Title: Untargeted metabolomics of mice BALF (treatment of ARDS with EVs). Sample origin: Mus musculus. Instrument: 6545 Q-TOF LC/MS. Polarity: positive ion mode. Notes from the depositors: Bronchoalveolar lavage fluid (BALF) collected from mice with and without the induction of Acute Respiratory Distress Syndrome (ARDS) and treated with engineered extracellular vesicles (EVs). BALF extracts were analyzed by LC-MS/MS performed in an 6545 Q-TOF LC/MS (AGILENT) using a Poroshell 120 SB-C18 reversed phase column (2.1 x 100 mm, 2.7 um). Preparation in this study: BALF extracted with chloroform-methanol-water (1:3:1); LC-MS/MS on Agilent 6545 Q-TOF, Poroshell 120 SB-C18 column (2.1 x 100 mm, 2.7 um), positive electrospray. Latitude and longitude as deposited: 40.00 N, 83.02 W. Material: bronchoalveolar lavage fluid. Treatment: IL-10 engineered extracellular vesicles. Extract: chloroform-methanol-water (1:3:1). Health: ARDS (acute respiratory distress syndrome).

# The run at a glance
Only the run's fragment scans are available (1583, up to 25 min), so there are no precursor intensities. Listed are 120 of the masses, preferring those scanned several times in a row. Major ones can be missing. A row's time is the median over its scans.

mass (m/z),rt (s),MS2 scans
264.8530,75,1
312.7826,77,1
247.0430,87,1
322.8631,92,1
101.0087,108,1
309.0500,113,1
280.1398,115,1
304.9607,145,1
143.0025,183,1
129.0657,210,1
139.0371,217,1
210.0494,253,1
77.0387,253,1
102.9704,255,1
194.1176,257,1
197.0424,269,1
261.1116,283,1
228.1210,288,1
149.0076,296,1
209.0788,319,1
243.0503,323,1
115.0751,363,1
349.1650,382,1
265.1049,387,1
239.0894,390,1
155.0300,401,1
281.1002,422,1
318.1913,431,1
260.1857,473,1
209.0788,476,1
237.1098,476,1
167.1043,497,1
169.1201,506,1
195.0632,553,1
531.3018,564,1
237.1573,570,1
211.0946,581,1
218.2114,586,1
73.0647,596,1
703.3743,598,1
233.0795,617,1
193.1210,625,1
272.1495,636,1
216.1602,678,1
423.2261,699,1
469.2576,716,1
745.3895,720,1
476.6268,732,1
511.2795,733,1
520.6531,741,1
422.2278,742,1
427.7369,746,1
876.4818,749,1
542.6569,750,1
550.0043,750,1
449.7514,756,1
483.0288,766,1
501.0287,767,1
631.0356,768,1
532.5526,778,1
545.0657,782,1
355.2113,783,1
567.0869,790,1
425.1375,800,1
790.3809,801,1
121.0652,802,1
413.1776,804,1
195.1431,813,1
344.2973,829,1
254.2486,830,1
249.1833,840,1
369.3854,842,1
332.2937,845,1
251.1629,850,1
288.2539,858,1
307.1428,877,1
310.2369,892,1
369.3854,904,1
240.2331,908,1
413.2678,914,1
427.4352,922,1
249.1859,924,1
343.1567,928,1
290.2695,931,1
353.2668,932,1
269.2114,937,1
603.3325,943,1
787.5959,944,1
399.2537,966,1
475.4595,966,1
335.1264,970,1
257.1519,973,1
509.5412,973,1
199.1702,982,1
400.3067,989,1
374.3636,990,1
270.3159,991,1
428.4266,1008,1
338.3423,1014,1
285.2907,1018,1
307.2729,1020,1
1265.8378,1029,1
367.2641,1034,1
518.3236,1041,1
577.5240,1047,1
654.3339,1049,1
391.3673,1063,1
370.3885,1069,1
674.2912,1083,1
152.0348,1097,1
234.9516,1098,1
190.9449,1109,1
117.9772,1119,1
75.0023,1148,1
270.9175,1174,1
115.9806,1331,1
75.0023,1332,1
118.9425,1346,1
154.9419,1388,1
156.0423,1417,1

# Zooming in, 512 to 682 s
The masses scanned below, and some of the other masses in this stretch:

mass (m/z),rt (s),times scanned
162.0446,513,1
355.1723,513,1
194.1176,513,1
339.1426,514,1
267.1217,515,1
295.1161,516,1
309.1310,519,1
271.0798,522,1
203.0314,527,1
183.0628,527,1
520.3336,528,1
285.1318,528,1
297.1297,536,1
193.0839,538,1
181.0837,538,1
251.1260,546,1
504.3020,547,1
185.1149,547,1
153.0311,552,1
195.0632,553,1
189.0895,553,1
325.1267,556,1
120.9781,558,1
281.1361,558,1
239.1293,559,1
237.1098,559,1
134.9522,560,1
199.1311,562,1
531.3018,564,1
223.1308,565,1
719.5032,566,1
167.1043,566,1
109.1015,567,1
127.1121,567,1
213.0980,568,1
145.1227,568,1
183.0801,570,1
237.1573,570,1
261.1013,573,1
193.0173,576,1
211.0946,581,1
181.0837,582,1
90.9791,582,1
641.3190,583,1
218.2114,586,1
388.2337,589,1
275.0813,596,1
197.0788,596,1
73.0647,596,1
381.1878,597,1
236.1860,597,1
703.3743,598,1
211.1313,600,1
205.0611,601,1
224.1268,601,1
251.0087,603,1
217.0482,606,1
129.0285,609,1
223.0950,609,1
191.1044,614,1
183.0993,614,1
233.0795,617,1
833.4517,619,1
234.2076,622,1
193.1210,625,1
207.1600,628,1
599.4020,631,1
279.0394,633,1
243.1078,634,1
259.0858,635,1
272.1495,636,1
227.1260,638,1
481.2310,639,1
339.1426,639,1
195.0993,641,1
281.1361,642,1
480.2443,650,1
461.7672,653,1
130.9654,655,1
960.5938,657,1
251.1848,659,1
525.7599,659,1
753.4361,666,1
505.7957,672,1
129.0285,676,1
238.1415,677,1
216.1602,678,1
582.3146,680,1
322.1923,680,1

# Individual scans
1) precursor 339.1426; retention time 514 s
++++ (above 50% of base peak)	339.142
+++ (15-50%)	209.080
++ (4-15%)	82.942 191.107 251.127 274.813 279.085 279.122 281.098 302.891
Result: Tentative composition C15H24NaO7+.

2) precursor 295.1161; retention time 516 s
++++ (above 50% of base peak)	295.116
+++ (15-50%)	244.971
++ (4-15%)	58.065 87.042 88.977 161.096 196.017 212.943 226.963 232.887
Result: No confident match or formula.

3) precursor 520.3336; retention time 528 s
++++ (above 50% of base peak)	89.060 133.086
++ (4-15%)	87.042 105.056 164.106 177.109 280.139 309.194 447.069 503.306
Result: Tentative: undecaethylene glycol (C22H46O12, [M+NH4]+), C(COCCOCCO)OCCOCCOCCOCCOCCOCCOCCOCCO, or a close isomer.
Peaks: 89.060 C4H9O2+ | 133.086 C6H13O3+ | 503.306 C22H47O12+ (NH3 lost)

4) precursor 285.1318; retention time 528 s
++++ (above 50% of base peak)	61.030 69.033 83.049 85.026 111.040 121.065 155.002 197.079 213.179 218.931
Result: Tentative composition C12H22NaO6+. Much of the strong signal is not assigned to this ion.

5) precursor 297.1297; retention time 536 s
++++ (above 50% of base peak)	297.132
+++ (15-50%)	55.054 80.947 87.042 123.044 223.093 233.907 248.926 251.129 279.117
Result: Losses from the precursor: H2O to 279.117.

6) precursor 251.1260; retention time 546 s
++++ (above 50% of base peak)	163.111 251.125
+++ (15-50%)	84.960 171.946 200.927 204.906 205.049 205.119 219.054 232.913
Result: Tentative composition C12H20NaO4+. Much of the strong signal is not assigned to this ion.

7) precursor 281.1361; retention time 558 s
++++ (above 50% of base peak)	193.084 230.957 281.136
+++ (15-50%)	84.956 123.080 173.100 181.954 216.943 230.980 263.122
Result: No confident match or formula.

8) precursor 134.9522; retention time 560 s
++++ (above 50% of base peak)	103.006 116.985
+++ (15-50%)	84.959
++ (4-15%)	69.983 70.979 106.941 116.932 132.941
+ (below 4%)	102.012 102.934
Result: Likely inorganic or metal-containing ion.

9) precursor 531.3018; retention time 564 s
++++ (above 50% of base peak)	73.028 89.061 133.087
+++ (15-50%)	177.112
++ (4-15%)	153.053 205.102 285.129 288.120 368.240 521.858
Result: Ion C23H47O13+, likely [M+H]+ of C23H46O13; structure open.
Peaks: 73.028 C3H5O2+ | 89.061 C4H9O2+ | 133.087 C6H13O3+ | 177.112 C8H17O4+ | 205.102 C16H13+ | 285.129 C21H17O+
Chance of each structure for C23H46O13 [M+H]+: 0.30 COC(=O)COCCOCCOCCOCCOCCOCCOCCOCCOCCOCCO | 0.27 O=C(O)CCOCCOCCOCCOCCOCCOCCOCCOCCOCCOCCO | 0.43 other

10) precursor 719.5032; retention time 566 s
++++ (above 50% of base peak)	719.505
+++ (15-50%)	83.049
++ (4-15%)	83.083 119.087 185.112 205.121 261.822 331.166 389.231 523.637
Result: Not annotated.

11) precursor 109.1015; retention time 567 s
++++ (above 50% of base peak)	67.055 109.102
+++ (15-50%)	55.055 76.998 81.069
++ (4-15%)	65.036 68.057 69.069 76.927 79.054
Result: Ion formula C8H13+; adduct and structure open.
Peaks: 55.055 C4H7+ (C4H6 lost) | 67.055 C5H7+ (C3H6 lost) | 69.069 C5H9+ (C3H4 lost) | 79.054 C6H7+ (C2H6 lost) | 81.069 C6H9+ (C2H4 lost) | 109.102 precursor

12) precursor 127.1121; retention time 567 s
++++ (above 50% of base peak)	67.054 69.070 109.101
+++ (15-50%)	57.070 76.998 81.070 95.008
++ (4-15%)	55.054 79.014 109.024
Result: Ion formula C8H15O+; adduct and structure open. Class: Organooxygen compounds.
Peaks: 55.054 C4H7+ (C4H8O lost) | 57.070 C4H9+ (C4H6O lost) | 67.054 C5H7+ (C3H8O lost) | 69.070 C5H9+ (C3H6O lost) | 81.070 C6H9+ (C2H6O lost) | 109.101 C8H13+ (H2O lost)

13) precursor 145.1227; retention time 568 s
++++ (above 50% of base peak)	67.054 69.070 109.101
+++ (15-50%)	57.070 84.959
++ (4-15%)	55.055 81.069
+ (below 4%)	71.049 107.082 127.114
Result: Ion C8H17O2+, likely [M+H]+ of C8H16O2; structure open.
Peaks: 55.055 C4H7+ (C4H10O2 lost) | 57.070 C4H9+ (C4H8O2 lost) | 67.054 C5H7+ | 69.070 C5H9+ (C3H8O2 lost) | 81.069 C6H9+ | 109.101 C8H13+ (2 H2O lost)

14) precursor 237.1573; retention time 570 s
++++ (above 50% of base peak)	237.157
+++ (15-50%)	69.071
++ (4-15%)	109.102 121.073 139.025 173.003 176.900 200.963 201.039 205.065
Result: Tentative composition C11H22N2NaO2+. Another ion of the same compound would help confirm this.

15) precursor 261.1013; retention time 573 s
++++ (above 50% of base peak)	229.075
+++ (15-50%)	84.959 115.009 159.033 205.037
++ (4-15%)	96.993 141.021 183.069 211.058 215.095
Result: Reads as calcium adduct ion (CaC10H21O5+).

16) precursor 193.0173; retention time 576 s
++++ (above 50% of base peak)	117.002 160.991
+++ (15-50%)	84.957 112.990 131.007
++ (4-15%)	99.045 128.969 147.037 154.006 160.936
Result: Losses from the precursor: CH4O to 160.991.

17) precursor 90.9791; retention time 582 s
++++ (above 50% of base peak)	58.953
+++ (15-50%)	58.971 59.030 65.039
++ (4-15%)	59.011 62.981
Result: Likely inorganic or metal-containing ion.

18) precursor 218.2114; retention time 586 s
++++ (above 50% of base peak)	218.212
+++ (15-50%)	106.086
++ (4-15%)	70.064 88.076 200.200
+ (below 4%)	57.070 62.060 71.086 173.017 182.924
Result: Ion formula C12H28NO2+; adduct and structure open. Class: Organonitrogen compounds.
Peaks: 57.070 C4H9+ | 62.060 C2H8NO+ | 70.064 C4H8N+ | 71.086 C5H11+ | 88.076 C4H10NO+ | 106.086 C4H12NO2+ | 200.200 C12H26NO+ (H2O lost) | 218.212 precursor

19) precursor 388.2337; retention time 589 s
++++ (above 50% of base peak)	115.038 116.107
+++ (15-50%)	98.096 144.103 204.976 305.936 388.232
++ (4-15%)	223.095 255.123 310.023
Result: Tentative composition C19H34NO7+.
Peaks: 98.096 C6H12N+ | 115.038 C5H7O3+ | 116.107 C6H14NO+ | 144.103 C7H14NO2+ | 255.123 C13H19O5+ | 388.232 precursor

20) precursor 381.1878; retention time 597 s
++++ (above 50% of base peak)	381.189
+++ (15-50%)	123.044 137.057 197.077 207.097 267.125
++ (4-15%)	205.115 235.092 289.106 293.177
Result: Tentative composition C18H30NaO7+. The call may need more than this one scan.
Peaks: 123.044 C7H7O2+ | 137.057 C6H10NaO2+ | 197.077 C8H14NaO4+ | 267.125 C14H19O5+ | 293.177 C17H25O4+ | 381.189 precursor

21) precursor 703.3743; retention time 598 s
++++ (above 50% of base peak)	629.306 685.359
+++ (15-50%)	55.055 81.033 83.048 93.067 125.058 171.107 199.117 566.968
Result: Losses from the precursor: H2O to 685.359.

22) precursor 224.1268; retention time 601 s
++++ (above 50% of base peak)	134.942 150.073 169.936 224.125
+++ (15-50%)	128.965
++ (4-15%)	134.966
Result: Ion formula C10H19NNaO3+; adduct and structure open. Another ion of the same compound would help confirm this. Much of the strong signal is not assigned to this ion.

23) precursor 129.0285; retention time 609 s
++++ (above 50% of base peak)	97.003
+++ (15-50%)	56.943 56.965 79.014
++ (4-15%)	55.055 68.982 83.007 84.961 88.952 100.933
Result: Likely inorganic or metal-containing ion. A better scan would help confirm this.

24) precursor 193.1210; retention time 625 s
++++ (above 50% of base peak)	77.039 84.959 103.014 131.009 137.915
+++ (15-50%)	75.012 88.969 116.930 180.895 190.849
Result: Unknown.

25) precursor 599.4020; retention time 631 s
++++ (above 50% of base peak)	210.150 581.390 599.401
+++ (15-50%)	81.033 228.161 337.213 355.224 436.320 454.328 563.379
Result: Ion C30H55N4O8+, likely [M+H]+ of C30H54N4O8; structure open. A better scan would help confirm this.
Peaks: 81.033 C5H5O+ | 210.150 C12H20NO2+ | 228.161 C12H22NO3+ | 337.213 C18H29N2O4+ | 355.224 C18H31N2O5+ | 454.328 C24H44N3O5+ | 563.379 C30H51N4O6+ (2 H2O lost) | 581.390 C30H53N4O7+ (H2O lost) | 599.401 precursor
Chance of each structure for C30H54N4O8 [M+H]+: 0.10 O=C(O)CCCCC(=O)NCCCCCCNC(=O)CCCCC(=O)NCCCCCCNC(=O)CCCCC(=O)O (in silico) | 0.04 O=C(O)CCCCCNC(=O)CCCCCNC(=O)CCCCCNC(=O)CCCCCNC(=O)CCCCC(=O)O | 0.86 other

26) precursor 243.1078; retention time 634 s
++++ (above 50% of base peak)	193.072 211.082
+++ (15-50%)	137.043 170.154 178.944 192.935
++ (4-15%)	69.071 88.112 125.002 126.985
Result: Losses from the precursor: CH4O to 211.082.

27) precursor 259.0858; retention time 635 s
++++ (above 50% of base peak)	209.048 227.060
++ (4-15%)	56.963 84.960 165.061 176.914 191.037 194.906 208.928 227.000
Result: Likely metal adduct ion.

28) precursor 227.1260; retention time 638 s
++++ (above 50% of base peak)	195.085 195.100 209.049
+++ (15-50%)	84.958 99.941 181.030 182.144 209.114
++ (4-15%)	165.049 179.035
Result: Losses from the precursor: H2O to 209.114, CH4O to 195.100.

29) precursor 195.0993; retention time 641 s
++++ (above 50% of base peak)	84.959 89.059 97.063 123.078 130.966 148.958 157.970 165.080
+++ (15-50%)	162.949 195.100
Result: Unknown.

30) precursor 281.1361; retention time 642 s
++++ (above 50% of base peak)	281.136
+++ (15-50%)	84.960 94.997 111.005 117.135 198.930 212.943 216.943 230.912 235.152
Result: Unknown.

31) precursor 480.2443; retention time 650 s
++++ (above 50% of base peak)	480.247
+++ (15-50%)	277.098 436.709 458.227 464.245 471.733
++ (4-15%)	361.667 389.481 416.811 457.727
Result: Not annotated.

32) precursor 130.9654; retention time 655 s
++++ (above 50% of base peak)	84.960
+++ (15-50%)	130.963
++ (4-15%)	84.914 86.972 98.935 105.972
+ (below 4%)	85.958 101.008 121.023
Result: Likely inorganic or metal-containing ion. A better scan would help confirm this.

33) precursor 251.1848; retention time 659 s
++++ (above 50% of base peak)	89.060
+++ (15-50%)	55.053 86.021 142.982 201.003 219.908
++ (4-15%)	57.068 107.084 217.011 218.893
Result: Tentative composition C12H27O5+. A better scan would help confirm this.

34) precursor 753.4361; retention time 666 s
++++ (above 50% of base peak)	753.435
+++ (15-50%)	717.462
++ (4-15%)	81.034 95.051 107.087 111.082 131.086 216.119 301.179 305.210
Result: Losses from the precursor: HCl to 717.462.

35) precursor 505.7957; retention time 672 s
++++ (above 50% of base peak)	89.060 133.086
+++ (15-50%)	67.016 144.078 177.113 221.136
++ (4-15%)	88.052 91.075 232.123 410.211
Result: No confident match or formula.

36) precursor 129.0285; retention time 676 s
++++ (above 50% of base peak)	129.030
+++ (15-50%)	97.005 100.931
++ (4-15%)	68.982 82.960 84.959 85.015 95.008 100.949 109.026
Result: Likely inorganic or metal-containing ion.

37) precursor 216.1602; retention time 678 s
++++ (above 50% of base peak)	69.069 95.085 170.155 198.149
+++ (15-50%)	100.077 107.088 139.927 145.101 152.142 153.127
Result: Ion C11H22NO3+, likely [M+H]+ of C11H21NO3; structure open.
Peaks: 95.085 C7H11+ | 100.077 C5H10NO+ | 145.101 C11H13+ | 152.142 C10H18N+ (CH2O2 + H2O lost) | 153.127 C10H17O+ (CH5NO2 lost) | 170.155 C10H20NO+ (CH2O2 lost) | 198.149 C11H20NO2+ (H2O lost)

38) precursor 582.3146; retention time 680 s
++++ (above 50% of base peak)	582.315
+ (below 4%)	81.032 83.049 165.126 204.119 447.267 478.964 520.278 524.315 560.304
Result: Tentative composition C26H48NO13+.

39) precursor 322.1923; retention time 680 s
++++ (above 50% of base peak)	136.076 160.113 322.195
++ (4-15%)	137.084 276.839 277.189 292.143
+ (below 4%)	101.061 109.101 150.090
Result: Ion formula C20H24N3O+; adduct and structure open.
Peaks: 136.076 C8H10NO+ | 160.113 C11H14N+ | 292.143 C18H18N3O+ (C2H6 lost) | 322.195 precursor

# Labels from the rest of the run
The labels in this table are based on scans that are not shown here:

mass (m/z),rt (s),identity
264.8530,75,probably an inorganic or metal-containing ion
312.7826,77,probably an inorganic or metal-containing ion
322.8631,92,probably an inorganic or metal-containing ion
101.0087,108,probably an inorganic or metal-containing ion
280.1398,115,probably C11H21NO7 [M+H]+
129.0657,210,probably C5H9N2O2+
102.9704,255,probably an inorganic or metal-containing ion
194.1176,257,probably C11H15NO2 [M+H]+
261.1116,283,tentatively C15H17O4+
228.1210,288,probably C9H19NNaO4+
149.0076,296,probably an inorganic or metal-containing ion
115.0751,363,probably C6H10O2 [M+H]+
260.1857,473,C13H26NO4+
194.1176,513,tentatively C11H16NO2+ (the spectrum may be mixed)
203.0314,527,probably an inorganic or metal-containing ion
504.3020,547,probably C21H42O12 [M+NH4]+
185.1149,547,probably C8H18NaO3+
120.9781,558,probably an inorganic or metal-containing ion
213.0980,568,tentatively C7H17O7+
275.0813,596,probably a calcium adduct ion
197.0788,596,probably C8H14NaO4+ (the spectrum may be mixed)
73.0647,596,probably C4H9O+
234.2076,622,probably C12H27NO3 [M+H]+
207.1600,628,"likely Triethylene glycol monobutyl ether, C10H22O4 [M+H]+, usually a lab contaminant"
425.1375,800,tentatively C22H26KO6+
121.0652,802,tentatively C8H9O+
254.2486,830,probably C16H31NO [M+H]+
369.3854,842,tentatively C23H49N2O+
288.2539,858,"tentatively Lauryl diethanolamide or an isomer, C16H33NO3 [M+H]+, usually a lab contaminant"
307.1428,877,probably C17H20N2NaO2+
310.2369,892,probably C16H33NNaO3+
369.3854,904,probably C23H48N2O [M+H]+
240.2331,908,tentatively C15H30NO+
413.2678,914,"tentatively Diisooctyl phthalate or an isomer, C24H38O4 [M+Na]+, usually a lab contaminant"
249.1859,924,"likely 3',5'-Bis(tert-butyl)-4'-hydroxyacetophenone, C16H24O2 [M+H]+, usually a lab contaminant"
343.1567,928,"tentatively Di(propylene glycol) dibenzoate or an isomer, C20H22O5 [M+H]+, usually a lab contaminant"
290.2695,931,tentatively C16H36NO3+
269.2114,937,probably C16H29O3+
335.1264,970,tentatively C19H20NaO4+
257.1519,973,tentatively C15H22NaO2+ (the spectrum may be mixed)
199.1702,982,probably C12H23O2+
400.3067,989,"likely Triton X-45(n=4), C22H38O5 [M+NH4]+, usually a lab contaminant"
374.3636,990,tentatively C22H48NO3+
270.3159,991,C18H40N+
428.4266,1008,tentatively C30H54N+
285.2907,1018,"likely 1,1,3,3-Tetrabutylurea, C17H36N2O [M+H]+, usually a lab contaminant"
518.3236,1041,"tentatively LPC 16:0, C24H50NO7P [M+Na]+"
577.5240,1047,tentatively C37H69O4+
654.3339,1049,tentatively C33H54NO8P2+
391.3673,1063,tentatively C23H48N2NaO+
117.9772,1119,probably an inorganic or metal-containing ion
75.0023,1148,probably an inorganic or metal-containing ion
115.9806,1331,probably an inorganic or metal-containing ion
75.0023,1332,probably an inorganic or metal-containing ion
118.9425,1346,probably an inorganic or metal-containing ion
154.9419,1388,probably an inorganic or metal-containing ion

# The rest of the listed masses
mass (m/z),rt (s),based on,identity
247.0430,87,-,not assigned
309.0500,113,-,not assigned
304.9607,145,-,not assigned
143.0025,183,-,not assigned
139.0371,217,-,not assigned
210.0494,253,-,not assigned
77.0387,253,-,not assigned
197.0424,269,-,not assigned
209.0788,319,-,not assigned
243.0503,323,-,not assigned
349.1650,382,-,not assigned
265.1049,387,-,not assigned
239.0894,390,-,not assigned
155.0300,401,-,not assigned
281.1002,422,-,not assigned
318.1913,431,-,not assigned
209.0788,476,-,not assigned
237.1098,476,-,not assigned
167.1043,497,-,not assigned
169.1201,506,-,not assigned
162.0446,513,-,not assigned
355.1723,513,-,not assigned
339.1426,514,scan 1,tentatively C15H24NaO7+
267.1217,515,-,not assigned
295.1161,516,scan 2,not assigned
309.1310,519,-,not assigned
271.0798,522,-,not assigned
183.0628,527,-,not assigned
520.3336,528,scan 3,"tentatively undecaethylene glycol or an isomer, C22H46O12 [M+NH4]+, usually a lab contaminant"
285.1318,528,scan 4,tentatively C12H22NaO6+ (the spectrum may be mixed)
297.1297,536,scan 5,not assigned
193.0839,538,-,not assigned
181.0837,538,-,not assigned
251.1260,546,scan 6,tentatively C12H20NaO4+ (the spectrum may be mixed)
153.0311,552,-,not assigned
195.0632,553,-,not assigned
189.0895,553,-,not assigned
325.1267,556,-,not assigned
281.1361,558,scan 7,not assigned
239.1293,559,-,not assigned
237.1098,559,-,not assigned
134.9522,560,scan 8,probably an inorganic or metal-containing ion
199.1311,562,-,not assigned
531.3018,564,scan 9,probably C23H46O13 [M+H]+
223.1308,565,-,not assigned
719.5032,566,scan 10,not assigned
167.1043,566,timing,probably [M+Na]+ of the molecule that gives 145.1227 (C8H16O2)
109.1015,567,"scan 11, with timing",probably [M+H-2H2O]+ of the molecule that gives 145.1227 (C8H16O2)
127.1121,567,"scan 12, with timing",probably [M+H-H2O]+ of the molecule that gives 145.1227 (C8H16O2)
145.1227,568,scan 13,probably C8H16O2 [M+H]+
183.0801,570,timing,probably [M+K]+ of the molecule that gives 145.1227 (C8H16O2)
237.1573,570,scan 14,tentatively C11H22N2NaO2+
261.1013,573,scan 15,probably a calcium adduct ion
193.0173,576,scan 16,not assigned
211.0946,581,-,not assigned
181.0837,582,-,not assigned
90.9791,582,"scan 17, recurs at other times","probably an inorganic or metal-containing ion (perhaps background, or a peak's tail)"
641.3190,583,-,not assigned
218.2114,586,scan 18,C12H28NO2+
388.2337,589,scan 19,tentatively C19H34NO7+
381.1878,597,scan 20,tentatively C18H30NaO7+
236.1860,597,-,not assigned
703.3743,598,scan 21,not assigned
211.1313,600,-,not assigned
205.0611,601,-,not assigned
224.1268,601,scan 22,probably C10H19NNaO3+ (the spectrum may be mixed)
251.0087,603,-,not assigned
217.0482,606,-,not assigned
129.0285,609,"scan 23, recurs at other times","probably an inorganic or metal-containing ion (perhaps background, or a peak's tail)"
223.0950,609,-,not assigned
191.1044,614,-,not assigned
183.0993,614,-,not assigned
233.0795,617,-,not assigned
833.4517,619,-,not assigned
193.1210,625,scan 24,not assigned
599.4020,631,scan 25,probably C30H54N4O8 [M+H]+
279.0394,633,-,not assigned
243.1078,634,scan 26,not assigned
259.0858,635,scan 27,probably a metal adduct ion
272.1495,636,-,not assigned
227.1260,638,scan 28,not assigned
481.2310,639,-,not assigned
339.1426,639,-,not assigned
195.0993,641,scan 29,not assigned
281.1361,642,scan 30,not assigned
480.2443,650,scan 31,not assigned
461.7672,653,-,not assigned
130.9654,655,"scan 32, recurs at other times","probably an inorganic or metal-containing ion (perhaps background, or a peak's tail)"
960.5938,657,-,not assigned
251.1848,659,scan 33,tentatively C12H27O5+
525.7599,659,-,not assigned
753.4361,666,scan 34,not assigned
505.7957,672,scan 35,not assigned
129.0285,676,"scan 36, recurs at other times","probably an inorganic or metal-containing ion (perhaps background, or a peak's tail)"
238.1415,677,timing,probably [M+Na]+ of the molecule that gives 216.1602 (C11H21NO3)
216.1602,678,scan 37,probably C11H21NO3 [M+H]+
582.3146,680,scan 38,tentatively C26H48NO13+
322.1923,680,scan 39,C20H24N3O+
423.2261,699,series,"probably an ethoxylated polymer, in a series 44.026 Da apart in neutral mass"
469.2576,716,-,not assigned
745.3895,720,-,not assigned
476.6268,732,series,"probably an ethoxylated polymer, in a series 44.026 Da apart in neutral mass"
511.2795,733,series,"probably an ethoxylated polymer, in a series 44.026 Da apart in neutral mass"
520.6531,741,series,"probably an ethoxylated polymer, in a series 44.026 Da apart in neutral mass"
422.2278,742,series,"probably an ethoxylated polymer, in a series 44.026 Da apart in neutral mass"
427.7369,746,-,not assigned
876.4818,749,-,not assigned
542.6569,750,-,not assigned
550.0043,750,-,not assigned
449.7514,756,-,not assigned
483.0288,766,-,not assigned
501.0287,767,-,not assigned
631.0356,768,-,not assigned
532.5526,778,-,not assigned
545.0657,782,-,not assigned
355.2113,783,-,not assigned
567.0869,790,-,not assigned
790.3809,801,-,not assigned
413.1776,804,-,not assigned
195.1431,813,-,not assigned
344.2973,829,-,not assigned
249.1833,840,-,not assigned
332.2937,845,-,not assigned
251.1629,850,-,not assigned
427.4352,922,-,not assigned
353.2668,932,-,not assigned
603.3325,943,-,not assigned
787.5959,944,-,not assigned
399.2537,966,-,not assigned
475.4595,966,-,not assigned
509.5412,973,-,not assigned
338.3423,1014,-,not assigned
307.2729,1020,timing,"probably [M+Na]+ of the molecule that gives 285.2907 (likely 1,1,3,3-Tetrabutylurea), usually a lab contaminant"
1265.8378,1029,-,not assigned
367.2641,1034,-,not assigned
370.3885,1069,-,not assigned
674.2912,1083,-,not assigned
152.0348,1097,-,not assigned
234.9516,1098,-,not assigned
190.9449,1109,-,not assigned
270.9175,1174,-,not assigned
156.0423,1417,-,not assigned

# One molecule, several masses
- At 568 s, 5 masses probably come from one molecule, C8H16O2: 145.1227 [M+H]+, 167.1043 [M+Na]+, 183.0801 [M+K]+, 127.1121 [M+H-H2O]+ and 109.1015 [M+H-2H2O]+.
- At 678 s, 2 masses probably come from one molecule, C11H21NO3: 216.1602 [M+H]+ and 238.1415 [M+Na]+.
- At 1018 s, 2 masses probably come from one molecule, likely 1,1,3,3-Tetrabutylurea (C17H36N2O), usually a lab contaminant: 285.2907 [M+H]+ and 307.2729 [M+Na]+.